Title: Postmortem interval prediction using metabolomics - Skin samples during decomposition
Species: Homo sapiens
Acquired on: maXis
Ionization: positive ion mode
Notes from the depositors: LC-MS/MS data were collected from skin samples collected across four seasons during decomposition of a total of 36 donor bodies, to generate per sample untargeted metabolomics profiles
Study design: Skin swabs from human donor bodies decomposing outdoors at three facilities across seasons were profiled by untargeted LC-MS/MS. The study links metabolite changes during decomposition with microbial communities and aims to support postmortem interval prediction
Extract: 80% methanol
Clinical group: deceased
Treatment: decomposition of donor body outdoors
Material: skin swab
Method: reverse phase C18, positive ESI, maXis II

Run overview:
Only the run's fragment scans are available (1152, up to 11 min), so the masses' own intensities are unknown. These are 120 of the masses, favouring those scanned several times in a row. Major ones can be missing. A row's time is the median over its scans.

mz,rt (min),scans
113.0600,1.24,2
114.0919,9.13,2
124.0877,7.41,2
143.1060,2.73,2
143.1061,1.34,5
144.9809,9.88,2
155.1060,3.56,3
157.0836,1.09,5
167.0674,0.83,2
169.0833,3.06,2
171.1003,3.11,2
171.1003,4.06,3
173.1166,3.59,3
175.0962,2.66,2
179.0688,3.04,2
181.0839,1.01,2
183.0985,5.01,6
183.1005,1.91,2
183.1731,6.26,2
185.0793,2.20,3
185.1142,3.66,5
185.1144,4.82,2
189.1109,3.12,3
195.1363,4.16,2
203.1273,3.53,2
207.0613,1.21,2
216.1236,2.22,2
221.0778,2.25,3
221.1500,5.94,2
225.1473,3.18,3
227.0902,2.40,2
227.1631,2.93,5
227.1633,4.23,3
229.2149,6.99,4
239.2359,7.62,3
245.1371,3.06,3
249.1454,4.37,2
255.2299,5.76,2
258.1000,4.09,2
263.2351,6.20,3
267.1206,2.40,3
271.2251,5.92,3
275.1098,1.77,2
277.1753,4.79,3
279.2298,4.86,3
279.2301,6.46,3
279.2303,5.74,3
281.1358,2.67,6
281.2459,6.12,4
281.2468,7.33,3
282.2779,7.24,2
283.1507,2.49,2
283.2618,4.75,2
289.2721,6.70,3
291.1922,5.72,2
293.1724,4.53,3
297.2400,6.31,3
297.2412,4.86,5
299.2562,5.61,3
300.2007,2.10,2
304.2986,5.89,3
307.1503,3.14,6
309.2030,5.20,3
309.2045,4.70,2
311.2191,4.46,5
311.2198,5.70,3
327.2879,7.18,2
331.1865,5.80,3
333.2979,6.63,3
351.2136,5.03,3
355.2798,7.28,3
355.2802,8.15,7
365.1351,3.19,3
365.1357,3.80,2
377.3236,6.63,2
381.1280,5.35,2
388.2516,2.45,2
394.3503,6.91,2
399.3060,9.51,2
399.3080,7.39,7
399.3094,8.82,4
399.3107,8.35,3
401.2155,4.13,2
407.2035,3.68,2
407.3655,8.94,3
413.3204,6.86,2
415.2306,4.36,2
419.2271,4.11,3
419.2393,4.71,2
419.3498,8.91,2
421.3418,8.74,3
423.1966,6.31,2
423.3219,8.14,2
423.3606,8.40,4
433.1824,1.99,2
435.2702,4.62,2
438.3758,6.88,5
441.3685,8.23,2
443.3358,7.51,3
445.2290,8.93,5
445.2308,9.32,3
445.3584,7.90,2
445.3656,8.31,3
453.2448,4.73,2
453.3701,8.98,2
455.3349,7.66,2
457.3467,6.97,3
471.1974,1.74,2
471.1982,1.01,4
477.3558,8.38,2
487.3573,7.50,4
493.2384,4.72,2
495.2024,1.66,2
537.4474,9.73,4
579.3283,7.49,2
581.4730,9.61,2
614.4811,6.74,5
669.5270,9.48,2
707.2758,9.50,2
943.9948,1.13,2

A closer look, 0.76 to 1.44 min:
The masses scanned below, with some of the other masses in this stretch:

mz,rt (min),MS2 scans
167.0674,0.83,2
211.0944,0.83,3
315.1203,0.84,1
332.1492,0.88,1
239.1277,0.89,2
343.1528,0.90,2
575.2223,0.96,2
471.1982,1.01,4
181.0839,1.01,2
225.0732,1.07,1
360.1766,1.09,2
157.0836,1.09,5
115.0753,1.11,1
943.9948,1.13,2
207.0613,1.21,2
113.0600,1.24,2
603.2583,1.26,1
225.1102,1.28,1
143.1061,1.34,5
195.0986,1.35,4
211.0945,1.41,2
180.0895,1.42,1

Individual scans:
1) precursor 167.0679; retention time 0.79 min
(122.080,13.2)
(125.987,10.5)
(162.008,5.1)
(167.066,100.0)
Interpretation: Tentative composition C5H7N6O+. A better scan would help confirm this.

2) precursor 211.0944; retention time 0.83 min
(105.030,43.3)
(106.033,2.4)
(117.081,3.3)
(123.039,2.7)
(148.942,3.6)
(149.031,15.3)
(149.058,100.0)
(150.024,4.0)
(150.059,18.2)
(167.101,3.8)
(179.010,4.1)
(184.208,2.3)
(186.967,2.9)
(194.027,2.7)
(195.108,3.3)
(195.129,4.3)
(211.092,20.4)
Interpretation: Likely 2-(2-Hydroxyethoxy)ethyl benzoate, O=C(OCCOCCO)c1ccccc1 (C11H14O4, [M+H]+). A better scan would help confirm this. Confidence 0.74.
Candidates for C11H14O4 [M+H]+, with the chance of each:
  2-(2-Hydroxyethoxy)ethyl benzoate, O=C(OCCOCCO)c1ccccc1: 0.74
  other: 0.26

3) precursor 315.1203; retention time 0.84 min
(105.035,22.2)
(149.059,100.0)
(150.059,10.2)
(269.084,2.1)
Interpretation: Likely Diethylene glycol dibenzoate, O=C(OCCOCCOC(=O)c1ccccc1)c1ccccc1 (C18H18O5, [M+H]+). A better scan would help confirm this. Confidence 0.87.
Candidates for C18H18O5 [M+H]+, with the chance of each:
  Diethylene glycol dibenzoate, O=C(OCCOCCOC(=O)c1ccccc1)c1ccccc1: 0.87
  other: 0.13

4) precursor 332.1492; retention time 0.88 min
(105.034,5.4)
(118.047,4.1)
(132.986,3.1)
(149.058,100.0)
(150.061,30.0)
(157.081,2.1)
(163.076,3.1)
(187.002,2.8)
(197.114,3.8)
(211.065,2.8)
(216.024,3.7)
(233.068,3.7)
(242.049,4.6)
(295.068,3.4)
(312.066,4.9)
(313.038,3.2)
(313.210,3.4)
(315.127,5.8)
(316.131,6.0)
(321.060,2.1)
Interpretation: Likely formula C18H18O5 ([M+NH4]+, ion C18H22NO5+). A better scan would help confirm this. Confidence 0.71.
Candidates for C18H18O5 [M+NH4]+, with the chance of each:
  Diethylene glycol dibenzoate, O=C(OCCOCCOC(=O)c1ccccc1)c1ccccc1: 0.32
  other: 0.68

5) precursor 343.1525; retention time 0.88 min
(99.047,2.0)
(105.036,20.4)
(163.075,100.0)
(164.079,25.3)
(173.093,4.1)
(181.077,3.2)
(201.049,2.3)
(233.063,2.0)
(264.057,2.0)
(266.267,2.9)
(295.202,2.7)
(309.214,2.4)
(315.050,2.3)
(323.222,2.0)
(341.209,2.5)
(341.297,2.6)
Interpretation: Likely Di(propylene glycol) dibenzoate, CC(COCC(C)OC(=O)c1ccccc1)OC(=O)c1ccccc1 (C20H22O5, [M+H]+). A better scan would help confirm this. Confidence 0.76.
Candidates for C20H22O5 [M+H]+, with the chance of each:
  Di(propylene glycol) dibenzoate, CC(COCC(C)OC(=O)c1ccccc1)OC(=O)c1ccccc1: 0.76
  3-(3-benzoyloxypropoxy)propyl benzoate, O=C(OCCCOCCCOC(=O)c1ccccc1)c1ccccc1: 0.06
  2-(2-benzoyloxypropoxy)propyl benzoate, CC(COC(=O)c1ccccc1)OCC(C)OC(=O)c1ccccc1: 0.05
  other: 0.13

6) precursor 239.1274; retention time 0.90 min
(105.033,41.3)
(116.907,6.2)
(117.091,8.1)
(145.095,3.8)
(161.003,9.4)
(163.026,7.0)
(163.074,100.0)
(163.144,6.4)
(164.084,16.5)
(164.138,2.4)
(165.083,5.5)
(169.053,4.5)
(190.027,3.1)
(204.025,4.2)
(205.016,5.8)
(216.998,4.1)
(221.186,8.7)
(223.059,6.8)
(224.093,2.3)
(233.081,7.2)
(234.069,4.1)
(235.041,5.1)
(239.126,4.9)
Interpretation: The ion is C13H19O4+. A better scan would help confirm this. Some main peaks are unassigned, so the spectrum may be mixed.

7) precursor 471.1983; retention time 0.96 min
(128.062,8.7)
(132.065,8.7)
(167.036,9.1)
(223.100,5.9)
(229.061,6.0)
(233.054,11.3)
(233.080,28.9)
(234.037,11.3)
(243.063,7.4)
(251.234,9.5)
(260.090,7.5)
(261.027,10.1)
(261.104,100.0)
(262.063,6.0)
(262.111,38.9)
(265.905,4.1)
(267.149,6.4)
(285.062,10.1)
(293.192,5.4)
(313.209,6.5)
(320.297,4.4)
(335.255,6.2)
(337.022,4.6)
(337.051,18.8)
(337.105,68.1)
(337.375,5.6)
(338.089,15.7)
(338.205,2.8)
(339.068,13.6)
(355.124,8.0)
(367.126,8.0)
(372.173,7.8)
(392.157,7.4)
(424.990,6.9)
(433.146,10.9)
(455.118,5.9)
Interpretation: Tentative composition C24H32NaO8+. A better scan would help confirm this. Some main peaks are unassigned, so the spectrum may be mixed.

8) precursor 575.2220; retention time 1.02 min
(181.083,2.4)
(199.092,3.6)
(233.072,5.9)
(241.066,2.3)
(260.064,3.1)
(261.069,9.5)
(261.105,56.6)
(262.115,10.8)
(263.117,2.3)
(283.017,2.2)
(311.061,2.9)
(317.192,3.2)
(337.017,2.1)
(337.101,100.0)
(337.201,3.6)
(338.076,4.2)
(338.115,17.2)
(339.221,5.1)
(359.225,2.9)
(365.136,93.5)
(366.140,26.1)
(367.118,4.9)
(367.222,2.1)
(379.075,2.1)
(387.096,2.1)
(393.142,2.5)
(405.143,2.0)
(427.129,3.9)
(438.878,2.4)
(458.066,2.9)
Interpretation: Likely formula C31H36O9 ([M+Na]+, ion C31H36NaO9+). Some main peaks are unassigned, so the spectrum may be mixed.

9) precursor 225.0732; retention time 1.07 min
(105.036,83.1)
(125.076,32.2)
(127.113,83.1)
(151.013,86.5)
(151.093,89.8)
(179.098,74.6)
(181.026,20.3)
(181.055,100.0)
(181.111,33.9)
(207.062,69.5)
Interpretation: Losses from the precursor: H2O to 207.062. Tentative composition C9H14NaO5+. This ion alone may not settle the call.

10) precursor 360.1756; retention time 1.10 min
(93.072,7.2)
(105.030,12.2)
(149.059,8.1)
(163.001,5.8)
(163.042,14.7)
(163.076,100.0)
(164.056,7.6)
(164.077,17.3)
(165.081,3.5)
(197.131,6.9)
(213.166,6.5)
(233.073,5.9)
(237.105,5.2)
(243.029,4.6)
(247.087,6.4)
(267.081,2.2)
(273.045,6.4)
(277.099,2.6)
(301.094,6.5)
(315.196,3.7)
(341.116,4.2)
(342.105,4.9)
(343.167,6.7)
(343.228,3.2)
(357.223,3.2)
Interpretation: [M+NH4]+ of C20H22O5; a weak lead is Di(propylene glycol) dibenzoate, CC(COCC(C)OC(=O)c1ccccc1)OC(=O)c1ccccc1 or something close to it. A better scan would help confirm this. Confidence 0.59.
Candidates for C20H22O5 [M+NH4]+, with the chance of each:
  Di(propylene glycol) dibenzoate, CC(COCC(C)OC(=O)c1ccccc1)OC(=O)c1ccccc1: 0.26
  2-(2-benzoyloxypropoxy)propyl benzoate, CC(COC(=O)c1ccccc1)OCC(C)OC(=O)c1ccccc1: 0.09
  2-(1-benzoyloxypropan-2-yloxy)propyl benzoate, CC(COC(=O)c1ccccc1)OC(C)COC(=O)c1ccccc1: 0.08
  3-(3-benzoyloxypropoxy)propyl benzoate, O=C(OCCCOCCCOC(=O)c1ccccc1)c1ccccc1: 0.06
  other: 0.51

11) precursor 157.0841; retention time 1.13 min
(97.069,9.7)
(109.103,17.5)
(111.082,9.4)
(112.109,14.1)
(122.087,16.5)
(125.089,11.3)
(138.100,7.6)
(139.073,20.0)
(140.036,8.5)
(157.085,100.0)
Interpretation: Losses from the precursor: H2O to 139.073. Tentative composition C8H13O3+. A better scan would help confirm this.

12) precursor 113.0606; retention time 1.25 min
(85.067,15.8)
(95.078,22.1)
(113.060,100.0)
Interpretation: Losses from the precursor: CO to 85.067. The ion is C6H9O2+. A better scan would help confirm this.

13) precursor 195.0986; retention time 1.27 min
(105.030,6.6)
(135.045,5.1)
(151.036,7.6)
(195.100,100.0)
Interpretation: Tentative composition C9H16NaO3+. Confidence 0.71.
Candidates for C9H16O3 [M+Na]+, with the chance of each:
  5-(2-methyl-1,3-dioxolan-2-yl)pentan-2-one, CC(=O)CCCC1(C)OCCO1: 0.10
  other: 0.90

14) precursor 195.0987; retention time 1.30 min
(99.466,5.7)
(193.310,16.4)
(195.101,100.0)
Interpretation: Tentative composition C9H16NaO3+. A better scan would help confirm this.

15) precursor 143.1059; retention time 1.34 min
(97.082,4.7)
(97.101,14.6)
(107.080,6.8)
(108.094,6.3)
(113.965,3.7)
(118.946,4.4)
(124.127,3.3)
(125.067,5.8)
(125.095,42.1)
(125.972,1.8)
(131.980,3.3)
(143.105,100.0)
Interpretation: Losses from the precursor: H2O to 125.095, CH2O2 to 97.101. Low-mass fragments fit 97.101 C7H13+. Formula candidates: C8H15O2+, score 0.93. Top candidate: [M+H]+ of C8H14O2. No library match.

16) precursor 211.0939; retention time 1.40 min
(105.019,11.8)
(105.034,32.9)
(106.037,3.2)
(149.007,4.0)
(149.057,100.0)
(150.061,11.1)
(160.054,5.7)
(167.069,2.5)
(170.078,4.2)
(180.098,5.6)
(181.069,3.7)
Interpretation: The ion is C11H15O4+. A better scan would help confirm this. Some main peaks are unassigned, so the spectrum may be mixed.

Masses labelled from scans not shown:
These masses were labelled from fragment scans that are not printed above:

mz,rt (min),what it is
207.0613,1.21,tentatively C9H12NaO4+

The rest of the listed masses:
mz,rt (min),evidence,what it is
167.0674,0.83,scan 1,tentatively C5H7N6O+
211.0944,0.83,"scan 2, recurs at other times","likely 2-(2-Hydroxyethoxy)ethyl benzoate, C11H14O4 [M+H]+, usually a lab contaminant (perhaps background, or a peak's tail)"
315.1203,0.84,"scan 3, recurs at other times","likely Diethylene glycol dibenzoate, C18H18O5 [M+H]+, usually a lab contaminant (perhaps background, or a peak's tail)"
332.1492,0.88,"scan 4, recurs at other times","probably C18H18O5 [M+NH4]+ (perhaps background, or a peak's tail)"
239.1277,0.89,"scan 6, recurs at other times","probably C13H19O4+ (the spectrum may be mixed) (perhaps background, or a peak's tail)"
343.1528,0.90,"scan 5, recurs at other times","likely Di(propylene glycol) dibenzoate, C20H22O5 [M+H]+, usually a lab contaminant (perhaps background, or a peak's tail)"
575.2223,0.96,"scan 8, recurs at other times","probably C31H36O9 [M+Na]+ (the spectrum may be mixed) (perhaps background, or a peak's tail)"
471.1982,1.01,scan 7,tentatively C24H32NaO8+ (the spectrum may be mixed)
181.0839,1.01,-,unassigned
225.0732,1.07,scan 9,tentatively C9H14NaO5+
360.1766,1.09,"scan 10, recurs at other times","tentatively Di(propylene glycol) dibenzoate or an isomer, C20H22O5 [M+NH4]+, usually a lab contaminant (perhaps background, or a peak's tail)"
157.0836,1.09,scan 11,tentatively C8H13O3+
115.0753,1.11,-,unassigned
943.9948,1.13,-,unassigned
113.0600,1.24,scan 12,probably C6H9O2+
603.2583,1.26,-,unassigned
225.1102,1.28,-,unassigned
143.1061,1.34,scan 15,unassigned
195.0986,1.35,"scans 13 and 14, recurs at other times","tentatively C9H16NaO3+ (perhaps background, or a peak's tail)"
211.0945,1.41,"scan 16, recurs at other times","probably C11H15O4+ (the spectrum may be mixed) (perhaps background, or a peak's tail)"
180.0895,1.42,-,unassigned